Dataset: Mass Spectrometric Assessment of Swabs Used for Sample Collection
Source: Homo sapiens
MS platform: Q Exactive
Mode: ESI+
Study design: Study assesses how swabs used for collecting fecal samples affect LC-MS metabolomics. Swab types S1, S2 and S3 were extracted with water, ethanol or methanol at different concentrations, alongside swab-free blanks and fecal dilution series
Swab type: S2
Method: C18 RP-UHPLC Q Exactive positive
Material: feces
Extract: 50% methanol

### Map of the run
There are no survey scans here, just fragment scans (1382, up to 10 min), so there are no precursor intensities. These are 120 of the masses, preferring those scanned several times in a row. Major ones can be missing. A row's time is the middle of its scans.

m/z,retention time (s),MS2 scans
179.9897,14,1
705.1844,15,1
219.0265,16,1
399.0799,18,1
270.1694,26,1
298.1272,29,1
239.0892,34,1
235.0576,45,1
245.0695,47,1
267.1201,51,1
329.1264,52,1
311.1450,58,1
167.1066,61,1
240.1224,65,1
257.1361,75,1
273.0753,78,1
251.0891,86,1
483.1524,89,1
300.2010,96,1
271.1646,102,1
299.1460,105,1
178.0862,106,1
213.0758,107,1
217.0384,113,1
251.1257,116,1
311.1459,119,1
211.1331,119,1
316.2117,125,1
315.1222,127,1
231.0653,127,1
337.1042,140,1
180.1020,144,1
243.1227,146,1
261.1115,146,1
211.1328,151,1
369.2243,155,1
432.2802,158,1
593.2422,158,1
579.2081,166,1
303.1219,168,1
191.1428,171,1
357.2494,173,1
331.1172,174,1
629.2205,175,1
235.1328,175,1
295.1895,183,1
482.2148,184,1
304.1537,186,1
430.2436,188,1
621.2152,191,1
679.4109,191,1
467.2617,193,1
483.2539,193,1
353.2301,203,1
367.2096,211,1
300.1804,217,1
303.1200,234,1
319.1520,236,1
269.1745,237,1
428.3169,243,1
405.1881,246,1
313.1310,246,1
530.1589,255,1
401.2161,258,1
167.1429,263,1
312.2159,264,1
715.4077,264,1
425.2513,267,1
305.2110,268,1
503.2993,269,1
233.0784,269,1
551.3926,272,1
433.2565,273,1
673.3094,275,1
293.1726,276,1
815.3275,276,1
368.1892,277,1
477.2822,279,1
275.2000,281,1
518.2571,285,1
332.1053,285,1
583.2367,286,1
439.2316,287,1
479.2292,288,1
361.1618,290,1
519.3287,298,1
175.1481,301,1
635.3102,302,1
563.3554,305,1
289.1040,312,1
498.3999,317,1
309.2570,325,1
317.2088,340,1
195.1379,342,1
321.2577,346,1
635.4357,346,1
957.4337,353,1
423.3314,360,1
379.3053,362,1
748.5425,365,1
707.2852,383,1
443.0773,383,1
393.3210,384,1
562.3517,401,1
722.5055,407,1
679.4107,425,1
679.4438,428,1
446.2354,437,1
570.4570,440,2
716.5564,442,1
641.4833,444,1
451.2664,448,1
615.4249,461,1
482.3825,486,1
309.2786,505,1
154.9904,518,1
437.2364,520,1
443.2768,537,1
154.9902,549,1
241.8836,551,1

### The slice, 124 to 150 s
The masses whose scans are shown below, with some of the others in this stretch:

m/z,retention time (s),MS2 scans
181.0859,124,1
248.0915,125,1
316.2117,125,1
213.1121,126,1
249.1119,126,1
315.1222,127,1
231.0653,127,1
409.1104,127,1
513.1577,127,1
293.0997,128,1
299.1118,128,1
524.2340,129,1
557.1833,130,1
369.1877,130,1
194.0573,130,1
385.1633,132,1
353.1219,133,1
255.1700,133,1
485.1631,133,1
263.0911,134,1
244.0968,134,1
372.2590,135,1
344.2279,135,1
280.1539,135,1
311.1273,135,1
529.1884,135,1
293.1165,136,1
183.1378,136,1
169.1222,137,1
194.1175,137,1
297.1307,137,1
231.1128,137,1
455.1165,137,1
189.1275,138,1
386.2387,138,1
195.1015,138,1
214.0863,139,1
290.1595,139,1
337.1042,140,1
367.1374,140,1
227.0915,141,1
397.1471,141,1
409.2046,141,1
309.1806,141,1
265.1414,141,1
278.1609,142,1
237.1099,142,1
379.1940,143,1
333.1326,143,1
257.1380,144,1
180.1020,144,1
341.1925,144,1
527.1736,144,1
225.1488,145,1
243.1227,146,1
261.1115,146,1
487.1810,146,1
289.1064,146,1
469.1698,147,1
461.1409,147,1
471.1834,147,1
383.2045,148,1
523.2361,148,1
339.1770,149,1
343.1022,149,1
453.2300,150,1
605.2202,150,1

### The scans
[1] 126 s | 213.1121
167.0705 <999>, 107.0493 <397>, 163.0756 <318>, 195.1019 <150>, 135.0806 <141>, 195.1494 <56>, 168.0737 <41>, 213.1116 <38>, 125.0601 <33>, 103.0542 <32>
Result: Ion formula C11H17O4+; adduct and structure open. Likely class: Phenols.
Peak formulas, by exact mass: 213.1116 = C11H17O4+ (precursor); 195.1019 = C11H15O3+; 167.0705 = C9H11O3+; 163.0756 = C10H11O2+; 135.0806 = C9H11O+; 107.0493 = C7H7O+

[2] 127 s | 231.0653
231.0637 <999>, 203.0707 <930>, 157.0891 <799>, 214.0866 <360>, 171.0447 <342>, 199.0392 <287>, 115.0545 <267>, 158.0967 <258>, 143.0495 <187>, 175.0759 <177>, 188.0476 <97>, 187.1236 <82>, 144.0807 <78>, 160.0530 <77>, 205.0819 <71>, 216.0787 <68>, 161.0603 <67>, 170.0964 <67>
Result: Losses from the precursor: CO to 203.0707, CH4O to 199.0392, C2H4O2 to 171.0447. Small ions: 115.0545 C9H7+. Formula: undetermined. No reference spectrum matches.

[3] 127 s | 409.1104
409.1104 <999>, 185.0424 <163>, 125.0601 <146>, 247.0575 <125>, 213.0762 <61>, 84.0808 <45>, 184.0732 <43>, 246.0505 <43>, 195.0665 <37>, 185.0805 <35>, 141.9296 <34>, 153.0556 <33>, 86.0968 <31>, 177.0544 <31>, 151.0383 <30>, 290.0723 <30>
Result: Losses from the precursor: C6H10O5 to 247.0575. Small ions: 125.0601 C7H9O2+, 86.0968 C5H12N+, 84.0808 C5H10N+. Possible markers: 84.0808 (lysine or pipecolate immonium). Formula: undetermined. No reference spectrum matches.

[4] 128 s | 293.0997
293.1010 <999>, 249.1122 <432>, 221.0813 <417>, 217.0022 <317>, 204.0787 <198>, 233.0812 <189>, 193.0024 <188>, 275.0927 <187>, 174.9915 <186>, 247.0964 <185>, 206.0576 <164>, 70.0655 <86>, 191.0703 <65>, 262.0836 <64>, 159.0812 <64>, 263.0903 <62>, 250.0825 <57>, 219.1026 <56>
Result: Losses from the precursor: CH2O to 263.0903. Small ions: 70.0655 C4H8N+. Possible markers: 70.0655 (proline immonium). Formula: undetermined. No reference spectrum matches.

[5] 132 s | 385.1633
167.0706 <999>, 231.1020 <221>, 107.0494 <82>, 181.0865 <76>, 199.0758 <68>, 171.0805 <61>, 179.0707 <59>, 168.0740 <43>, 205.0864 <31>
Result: Ion C22H25O6+, likely [M+H]+ of C22H24O6; structure open.
Peak formulas, by exact mass: 231.1020 = C14H15O3+; 199.0758 = C13H11O2+; 181.0865 = C10H13O3+; 179.0707 = C10H11O3+; 171.0805 = C12H11O+; 167.0706 = C9H11O3+; 107.0494 = C7H7O+

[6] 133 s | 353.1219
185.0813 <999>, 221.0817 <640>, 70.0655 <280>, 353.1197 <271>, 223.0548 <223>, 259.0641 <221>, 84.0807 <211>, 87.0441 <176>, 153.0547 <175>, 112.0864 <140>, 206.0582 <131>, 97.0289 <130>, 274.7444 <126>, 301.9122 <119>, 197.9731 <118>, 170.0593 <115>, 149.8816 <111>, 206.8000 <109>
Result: Small ions: 153.0547 C8H9O3+, 112.0864 C5H10N3+, 97.0289 C5H5O2+, 87.0441 C4H7O2+, 84.0807 C5H10N+, 70.0655 C4H8N+. Possible markers: 84.0807 (lysine or pipecolate immonium), 70.0655 (proline immonium). Formula: undetermined. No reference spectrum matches.

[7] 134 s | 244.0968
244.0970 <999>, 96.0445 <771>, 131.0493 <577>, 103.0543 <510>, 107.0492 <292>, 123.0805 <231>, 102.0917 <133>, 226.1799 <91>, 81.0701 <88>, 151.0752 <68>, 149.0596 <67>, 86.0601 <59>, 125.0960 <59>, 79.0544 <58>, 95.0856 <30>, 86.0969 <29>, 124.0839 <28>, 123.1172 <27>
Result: [M]+ of C14H14NO3; best candidate, uncertain: 2-(3-hydroxypyridin-1-ium-1-yl)-3-phenylpropanoate, O=C(O)C(Cc1ccccc1)[n+]1cccc(O)c1.
Structure candidates for C14H14NO3 [M]+, most likely first: 2-(3-hydroxypyridin-1-ium-1-yl)-3-phenylpropanoate, O=C(O)C(Cc1ccccc1)[n+]1cccc(O)c1, p=64%; other, p=36%
Peak formulas, by exact mass: 244.0970 = C14H14NO3+ (precursor); 151.0752 = C9H11O2+; 149.0596 = C9H9O2+; 131.0493 = C9H7O+; 123.0805 = C8H11O+; 107.0492 = C7H7O+; 103.0543 = C8H7+; 96.0445 = C5H6NO+; 86.0601 = C4H8NO+; 81.0701 = C6H9+; 79.0544 = C6H7+

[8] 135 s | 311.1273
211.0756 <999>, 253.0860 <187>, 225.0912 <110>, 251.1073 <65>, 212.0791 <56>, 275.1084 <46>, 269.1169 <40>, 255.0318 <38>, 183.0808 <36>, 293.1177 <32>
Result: Ion formula C19H19O4+; adduct and structure open. A better scan would help confirm this.
Peak formulas, by exact mass: 253.0860 = C16H13O3+; 251.1073 = C17H15O2+; 225.0912 = C15H13O2+; 211.0756 = C14H11O2+

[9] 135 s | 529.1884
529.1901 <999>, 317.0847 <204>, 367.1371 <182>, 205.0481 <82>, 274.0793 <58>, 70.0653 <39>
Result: Losses from the precursor: C6H10O5 to 367.1371. Small ions: 70.0653 C4H8N+. Possible markers: 70.0653 (proline immonium). Formula: undetermined. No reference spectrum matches.

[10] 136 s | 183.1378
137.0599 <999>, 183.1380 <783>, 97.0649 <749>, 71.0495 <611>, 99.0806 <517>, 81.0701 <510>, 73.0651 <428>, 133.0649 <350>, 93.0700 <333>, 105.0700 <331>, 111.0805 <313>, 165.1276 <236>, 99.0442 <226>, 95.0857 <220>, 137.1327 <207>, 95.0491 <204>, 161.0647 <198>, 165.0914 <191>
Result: Ion C11H19O2+, likely [M+H]+ of C11H18O2; structure open.
Peak formulas, by exact mass: 183.1380 = C11H19O2+ (precursor); 165.1276 = C11H17O+; 137.1327 = C10H17+; 111.0805 = C7H11O+; 105.0700 = C8H9+; 99.0806 = C6H11O+; 99.0442 = C5H7O2+; 97.0649 = C6H9O+; 95.0857 = C7H11+; 95.0491 = C6H7O+; 93.0700 = C7H9+; 81.0701 = C6H9+; 73.0651 = C4H9O+; 71.0495 = C4H7O+

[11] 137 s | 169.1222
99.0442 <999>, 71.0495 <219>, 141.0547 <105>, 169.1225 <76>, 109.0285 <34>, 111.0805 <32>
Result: Ion C10H17O2+, likely [M+H]+ of C10H16O2; structure open.
Peak formulas, by exact mass: 169.1225 = C10H17O2+ (precursor); 99.0442 = C5H7O2+; 71.0495 = C4H7O+

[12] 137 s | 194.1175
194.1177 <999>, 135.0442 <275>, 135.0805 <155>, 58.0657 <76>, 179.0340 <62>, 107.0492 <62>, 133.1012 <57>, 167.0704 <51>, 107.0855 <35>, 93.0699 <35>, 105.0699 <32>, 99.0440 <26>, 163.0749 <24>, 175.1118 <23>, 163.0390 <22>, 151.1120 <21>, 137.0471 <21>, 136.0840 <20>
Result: Ion C11H16NO2+, likely [M+H]+ of C11H15NO2; structure open.
Structure candidates for C11H15NO2 [M+H]+, most likely first: 3,4-Methylenedioxy-N-methylamphetamine (MDMA), CNC(C)Cc1ccc2c(c1)OCO2, p=14%; other, p=86%
Peak formulas, by exact mass: 194.1177 = C11H16NO2+ (precursor); 163.0749 = C10H11O2+; 151.1120 = C10H15O+; 135.0805 = C9H11O+; 135.0442 = C8H7O2+; 133.1012 = C10H13+; 107.0855 = C8H11+; 107.0492 = C7H7O+; 105.0699 = C8H9+; 99.0440 = C5H7O2+; 93.0699 = C7H9+; 58.0657 = C3H8N+

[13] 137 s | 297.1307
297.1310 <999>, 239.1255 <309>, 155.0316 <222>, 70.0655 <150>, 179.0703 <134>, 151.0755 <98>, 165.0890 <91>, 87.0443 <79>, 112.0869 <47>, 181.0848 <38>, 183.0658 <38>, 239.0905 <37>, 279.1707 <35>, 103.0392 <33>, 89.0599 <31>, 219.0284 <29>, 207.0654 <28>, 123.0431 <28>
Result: Losses from the precursor: C5H8O4 to 165.0890. Candidate ion formulas, none certain: C11H17N6O4+, score 0.74. Top candidate: [M+H]+ of C11H16N6O4. If C11H17N6O4+: fragments: 239.1255 C9H15N6O2+, 165.0890 C6H9N6+, 112.0869 C5H10N3+, 103.0392 C4H7O3+, 89.0599 C4H9O2+, 87.0443 C4H7O2+, 70.0655 C4H8N+. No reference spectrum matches.

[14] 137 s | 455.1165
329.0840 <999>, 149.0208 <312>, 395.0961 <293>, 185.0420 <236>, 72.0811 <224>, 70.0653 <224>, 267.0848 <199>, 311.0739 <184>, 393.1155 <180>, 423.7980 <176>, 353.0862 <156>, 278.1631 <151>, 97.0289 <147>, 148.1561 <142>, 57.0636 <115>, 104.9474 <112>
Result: Losses from the precursor: C2H4O2 to 395.0961. Small ions: 148.1561 C5H18N5+, 97.0289 C5H5O2+, 72.0811 C4H10N+, 70.0653 C4H8N+. Possible markers: 70.0653 (proline immonium). Formula: undetermined. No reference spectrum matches.

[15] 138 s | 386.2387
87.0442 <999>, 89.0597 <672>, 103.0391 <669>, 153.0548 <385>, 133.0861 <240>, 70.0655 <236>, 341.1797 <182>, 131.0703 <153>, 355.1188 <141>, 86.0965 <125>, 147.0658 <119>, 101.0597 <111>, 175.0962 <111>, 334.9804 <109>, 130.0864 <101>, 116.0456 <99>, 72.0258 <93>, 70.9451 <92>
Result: Ion formula C16H36NO9+; adduct and structure open. A better scan would help confirm this.
Peak formulas, by exact mass: 341.1797 = C14H29O9+; 175.0962 = C8H15O4+; 153.0548 = C8H9O3+; 147.0658 = C6H11O4+; 133.0861 = C6H13O3+; 131.0703 = C6H11O3+; 103.0391 = C4H7O3+; 101.0597 = C5H9O2+; 89.0597 = C4H9O2+; 87.0442 = C4H7O2+

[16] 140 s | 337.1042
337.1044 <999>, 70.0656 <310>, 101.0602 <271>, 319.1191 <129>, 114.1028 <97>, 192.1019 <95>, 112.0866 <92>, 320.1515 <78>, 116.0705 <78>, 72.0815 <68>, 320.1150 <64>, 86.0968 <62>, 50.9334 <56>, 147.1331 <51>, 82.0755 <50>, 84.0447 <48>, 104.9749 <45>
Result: Small ions: 116.0705 C5H10NO2+, 114.1028 C5H12N3+, 112.0866 C5H10N3+, 101.0602 C5H9O2+, 86.0968 C5H12N+, 84.0447 C4H6NO+, 72.0815 C4H10N+, 70.0656 C4H8N+. Possible markers: 86.0968 (leucine or isoleucine immonium), 84.0447 (glutamate or glutamine fragment), 70.0656 (proline immonium). Formula: undetermined. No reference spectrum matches.

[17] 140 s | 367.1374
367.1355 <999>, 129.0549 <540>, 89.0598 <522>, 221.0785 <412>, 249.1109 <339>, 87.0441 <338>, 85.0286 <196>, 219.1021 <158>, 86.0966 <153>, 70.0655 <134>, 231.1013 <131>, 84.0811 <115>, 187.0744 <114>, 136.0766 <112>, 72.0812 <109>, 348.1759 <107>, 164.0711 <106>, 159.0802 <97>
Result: Losses from the precursor: C6H12O6 to 187.0744. Small ions: 129.0549 C6H9O3+, 89.0598 C4H9O2+, 87.0441 C4H7O2+, 86.0966 C5H12N+, 85.0286 C4H5O2+, 84.0811 C5H10N+, 72.0812 C4H10N+, 70.0655 C4H8N+. Possible markers: 89.0598 (polyethylene glycol unit), 86.0966 (leucine or isoleucine immonium), 84.0811 (lysine or pipecolate immonium). Formula: undetermined. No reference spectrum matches.

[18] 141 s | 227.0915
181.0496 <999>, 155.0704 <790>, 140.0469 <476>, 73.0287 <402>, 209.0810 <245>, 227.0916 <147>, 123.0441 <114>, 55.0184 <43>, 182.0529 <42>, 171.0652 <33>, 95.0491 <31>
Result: [M+H]+ of C11H14O5, probably COc1cc(C(=O)CCO)cc(OC)c1O.
Structure candidates for C11H14O5 [M+H]+, most likely first: COc1cc(C(=O)CCO)cc(OC)c1O, p=73%; other, p=27%
Peak formulas, by exact mass: 227.0916 = C11H15O5+ (precursor); 209.0810 = C11H13O4+; 181.0496 = C9H9O4+; 155.0704 = C8H11O3+ (piece *c1cc(OC)c(O)c(OC)c1); 140.0469 = C7H8O3+•; 123.0441 = C7H7O2+; 73.0287 = C3H5O2+; 55.0184 = C3H3O+

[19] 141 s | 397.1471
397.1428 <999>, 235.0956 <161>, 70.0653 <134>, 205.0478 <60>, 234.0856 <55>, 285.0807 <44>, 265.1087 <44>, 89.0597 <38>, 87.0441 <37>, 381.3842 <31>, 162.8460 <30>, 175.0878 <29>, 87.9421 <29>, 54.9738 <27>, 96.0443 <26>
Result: Losses from the precursor: C6H10O5 to 235.0956. Small ions: 96.0443 C5H6NO+, 89.0597 C4H9O2+, 87.0441 C4H7O2+, 70.0653 C4H8N+. Possible markers: 89.0597 (polyethylene glycol unit), 70.0653 (proline immonium). Formula: undetermined. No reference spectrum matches.

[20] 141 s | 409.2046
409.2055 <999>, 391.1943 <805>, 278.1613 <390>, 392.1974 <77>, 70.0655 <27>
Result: Losses from the precursor: H2O to 391.1943. Candidate ion formulas, none certain: C17H30N4NaO6+, score 0.09. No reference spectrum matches.

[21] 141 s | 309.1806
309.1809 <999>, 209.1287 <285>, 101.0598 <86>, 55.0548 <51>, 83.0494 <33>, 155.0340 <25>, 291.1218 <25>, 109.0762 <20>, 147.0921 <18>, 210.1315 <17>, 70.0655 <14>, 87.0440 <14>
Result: Best ion formula, uncertain: C16H25N2O4+.
Peak formulas, by exact mass: 309.1809 = C16H25N2O4+ (precursor); 209.1287 = C11H17N2O2+; 155.0340 = C7H7O4+; 147.0921 = C9H11N2+; 109.0762 = C6H9N2+; 101.0598 = C5H9O2+; 87.0440 = C4H7O2+; 83.0494 = C5H7O+; 70.0655 = C4H8N+; 55.0548 = C4H7+

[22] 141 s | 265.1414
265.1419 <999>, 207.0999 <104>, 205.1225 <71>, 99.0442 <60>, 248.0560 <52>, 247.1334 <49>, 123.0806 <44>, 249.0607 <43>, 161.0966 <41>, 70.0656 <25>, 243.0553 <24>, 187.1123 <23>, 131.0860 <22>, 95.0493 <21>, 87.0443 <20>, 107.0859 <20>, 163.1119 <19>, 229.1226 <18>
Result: Small ions: 123.0806 C8H11O+, 107.0859 C8H11+, 99.0442 C5H7O2+, 95.0493 C6H7O+, 87.0443 C4H7O2+, 70.0656 C4H8N+. Possible markers: 70.0656 (proline immonium). Formula: undetermined. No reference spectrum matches.

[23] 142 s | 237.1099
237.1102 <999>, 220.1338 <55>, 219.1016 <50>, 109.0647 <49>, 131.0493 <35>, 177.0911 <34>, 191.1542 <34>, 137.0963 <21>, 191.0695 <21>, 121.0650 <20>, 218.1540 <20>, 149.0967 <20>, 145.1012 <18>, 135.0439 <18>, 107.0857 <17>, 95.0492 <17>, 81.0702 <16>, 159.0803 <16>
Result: Best ion formula, uncertain: C11H18NaO4+. Another ion of the same compound would help confirm this.
Peak formulas, by exact mass: 237.1102 = C11H18NaO4+ (precursor); 177.0911 = C11H13O2+; 159.0803 = C11H11O+; 149.0967 = C10H13O+; 145.1012 = C11H13+; 137.0963 = C9H13O+; 135.0439 = C8H7O2+; 131.0493 = C9H7O+; 121.0650 = C8H9O+; 109.0647 = C7H9O+; 107.0857 = C8H11+; 95.0492 = C6H7O+; 81.0702 = C6H9+

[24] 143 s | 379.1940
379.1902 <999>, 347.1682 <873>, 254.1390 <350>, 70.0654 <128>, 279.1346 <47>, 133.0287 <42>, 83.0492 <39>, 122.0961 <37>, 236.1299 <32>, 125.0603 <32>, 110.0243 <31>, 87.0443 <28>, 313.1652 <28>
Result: Losses from the precursor: CH4O to 347.1682. Small ions: 70.0654 C4H8N+. Formula: undetermined. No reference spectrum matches.

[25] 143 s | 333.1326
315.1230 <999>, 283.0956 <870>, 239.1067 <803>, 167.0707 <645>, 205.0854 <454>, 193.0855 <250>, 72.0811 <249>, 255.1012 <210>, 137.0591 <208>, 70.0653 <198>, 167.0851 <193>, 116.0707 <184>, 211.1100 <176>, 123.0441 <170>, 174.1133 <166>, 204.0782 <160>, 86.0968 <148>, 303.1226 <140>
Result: The ion at 167.0707 would be the monomer if this is a proton-bound dimer. Losses from the precursor: H2O to 315.1230, CH2O to 303.1226. Small ions: 174.1133 C8H16NO3+, 167.0707 C9H11O3+, 123.0441 C7H7O2+, 116.0707 C5H10NO2+, 86.0968 C5H12N+, 72.0811 C4H10N+, 70.0653 C4H8N+. Possible markers: 70.0653 (proline immonium). Formula: undetermined. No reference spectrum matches.

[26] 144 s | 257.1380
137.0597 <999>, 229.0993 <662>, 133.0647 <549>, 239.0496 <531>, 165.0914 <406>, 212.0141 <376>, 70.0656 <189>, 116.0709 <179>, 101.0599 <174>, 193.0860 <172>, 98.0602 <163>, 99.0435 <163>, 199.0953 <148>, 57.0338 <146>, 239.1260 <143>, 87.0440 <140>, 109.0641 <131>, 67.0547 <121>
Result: Small ions: 165.0914 C10H13O2+, 101.0599 C5H9O2+, 98.0602 C5H8NO+, 87.0440 C4H7O2+, 70.0656 C4H8N+, 67.0547 C5H7+, 57.0338 C3H5O+. Possible markers: 70.0656 (proline immonium). Formula: undetermined. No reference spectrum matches.

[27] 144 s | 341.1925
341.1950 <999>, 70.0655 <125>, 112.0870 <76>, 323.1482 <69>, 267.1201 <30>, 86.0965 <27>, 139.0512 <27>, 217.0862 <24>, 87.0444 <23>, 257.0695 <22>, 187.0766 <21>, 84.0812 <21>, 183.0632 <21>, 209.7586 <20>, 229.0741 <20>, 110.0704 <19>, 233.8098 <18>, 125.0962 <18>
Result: Small ions: 125.0962 C8H13O+, 112.0870 C5H10N3+, 87.0444 C4H7O2+, 86.0965 C5H12N+, 84.0812 C5H10N+, 70.0655 C4H8N+. Possible markers: 86.0965 (leucine or isoleucine immonium), 84.0812 (lysine or pipecolate immonium), 70.0655 (proline immonium). Formula: undetermined. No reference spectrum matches.

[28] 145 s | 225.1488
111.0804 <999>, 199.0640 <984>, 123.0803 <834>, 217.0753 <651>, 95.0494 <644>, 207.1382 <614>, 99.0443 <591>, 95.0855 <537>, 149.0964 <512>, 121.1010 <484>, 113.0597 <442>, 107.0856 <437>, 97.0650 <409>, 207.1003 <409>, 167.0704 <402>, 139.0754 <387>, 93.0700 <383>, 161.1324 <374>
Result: Ion C13H21O3+, likely [M+H]+ of C13H20O3; structure open.
Peak formulas, by exact mass: 207.1382 = C13H19O2+; 167.0704 = C9H11O3+; 161.1324 = C12H17+; 149.0964 = C10H13O+; 139.0754 = C8H11O2+; 123.0803 = C8H11O+; 121.1010 = C9H13+; 113.0597 = C6H9O2+; 111.0804 = C7H11O+; 107.0856 = C8H11+; 99.0443 = C5H7O2+; 97.0650 = C6H9O+; 95.0855 = C7H11+; 95.0494 = C6H7O+; 93.0700 = C7H9+

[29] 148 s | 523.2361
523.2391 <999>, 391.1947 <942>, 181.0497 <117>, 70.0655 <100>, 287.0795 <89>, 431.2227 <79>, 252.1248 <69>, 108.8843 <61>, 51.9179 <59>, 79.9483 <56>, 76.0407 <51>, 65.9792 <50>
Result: Losses from the precursor: C5H8O4 to 391.1947. Small ions: 70.0655 C4H8N+. Formula: undetermined. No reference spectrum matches.

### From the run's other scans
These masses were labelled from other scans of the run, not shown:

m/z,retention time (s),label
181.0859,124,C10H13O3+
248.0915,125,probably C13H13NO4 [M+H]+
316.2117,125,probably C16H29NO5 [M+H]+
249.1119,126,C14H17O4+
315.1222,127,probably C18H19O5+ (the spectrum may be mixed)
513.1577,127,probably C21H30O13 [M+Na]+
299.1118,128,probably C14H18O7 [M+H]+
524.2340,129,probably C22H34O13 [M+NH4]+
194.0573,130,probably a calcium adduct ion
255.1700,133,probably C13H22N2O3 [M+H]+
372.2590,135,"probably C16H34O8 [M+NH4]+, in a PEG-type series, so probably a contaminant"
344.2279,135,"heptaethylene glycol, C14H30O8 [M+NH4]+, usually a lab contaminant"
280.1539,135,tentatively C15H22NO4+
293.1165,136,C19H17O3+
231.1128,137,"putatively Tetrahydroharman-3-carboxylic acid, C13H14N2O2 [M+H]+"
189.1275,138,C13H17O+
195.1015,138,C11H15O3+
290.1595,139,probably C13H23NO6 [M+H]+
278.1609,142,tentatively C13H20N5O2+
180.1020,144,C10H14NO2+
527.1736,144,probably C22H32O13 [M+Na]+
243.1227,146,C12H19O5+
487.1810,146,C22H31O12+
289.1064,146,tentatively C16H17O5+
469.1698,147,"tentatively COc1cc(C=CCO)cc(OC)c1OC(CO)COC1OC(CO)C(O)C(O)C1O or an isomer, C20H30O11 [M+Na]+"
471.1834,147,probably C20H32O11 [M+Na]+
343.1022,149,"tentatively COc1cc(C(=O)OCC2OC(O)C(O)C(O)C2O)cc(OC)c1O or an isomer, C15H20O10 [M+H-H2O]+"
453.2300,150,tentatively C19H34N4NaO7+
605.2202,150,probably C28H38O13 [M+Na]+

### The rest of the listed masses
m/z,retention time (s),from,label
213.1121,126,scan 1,C11H17O4+
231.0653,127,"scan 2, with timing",probably [M+H-NH3]+ of the molecule that gives 248.0915 (C13H13NO4)
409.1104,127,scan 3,no label
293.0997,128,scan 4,no label
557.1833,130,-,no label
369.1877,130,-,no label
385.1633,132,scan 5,probably C22H24O6 [M+H]+
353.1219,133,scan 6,no label
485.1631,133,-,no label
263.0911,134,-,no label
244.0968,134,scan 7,"tentatively 2-(3-hydroxypyridin-1-ium-1-yl)-3-phenylpropanoate, C14H14NO3 [M]+"
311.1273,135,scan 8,probably C19H19O4+
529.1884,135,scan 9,no label
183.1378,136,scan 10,probably C11H18O2 [M+H]+
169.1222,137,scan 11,probably C10H16O2 [M+H]+
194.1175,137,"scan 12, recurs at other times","probably C11H15NO2 [M+H]+ (perhaps background, or a peak's tail)"
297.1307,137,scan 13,no label
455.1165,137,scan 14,no label
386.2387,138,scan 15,probably C16H36NO9+
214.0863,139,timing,probably [M+H-NH3]+ of the molecule that gives 231.1128 (putatively Tetrahydroharman-3-carboxylic acid)
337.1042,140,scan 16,no label
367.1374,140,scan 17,no label
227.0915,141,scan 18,"likely COc1cc(C(=O)CCO)cc(OC)c1O, C11H14O5 [M+H]+"
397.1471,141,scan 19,no label
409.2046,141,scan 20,no label
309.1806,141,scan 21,tentatively C16H25N2O4+
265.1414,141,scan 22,no label
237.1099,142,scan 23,tentatively C11H18NaO4+
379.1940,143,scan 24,no label
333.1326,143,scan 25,no label
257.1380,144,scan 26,no label
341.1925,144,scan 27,no label
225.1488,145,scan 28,probably C13H20O3 [M+H]+
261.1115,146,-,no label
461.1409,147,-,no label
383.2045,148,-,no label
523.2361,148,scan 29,no label
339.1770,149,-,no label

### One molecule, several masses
- At 125 s, 2 masses probably come from one molecule, C13H13NO4: 248.0915 [M+H]+ and 231.0653 [M+H-NH3]+.
- At 137 s, 2 masses probably come from one molecule, putatively Tetrahydroharman-3-carboxylic acid (C13H14N2O2): 231.1128 [M+H]+ and 214.0863 [M+H-NH3]+.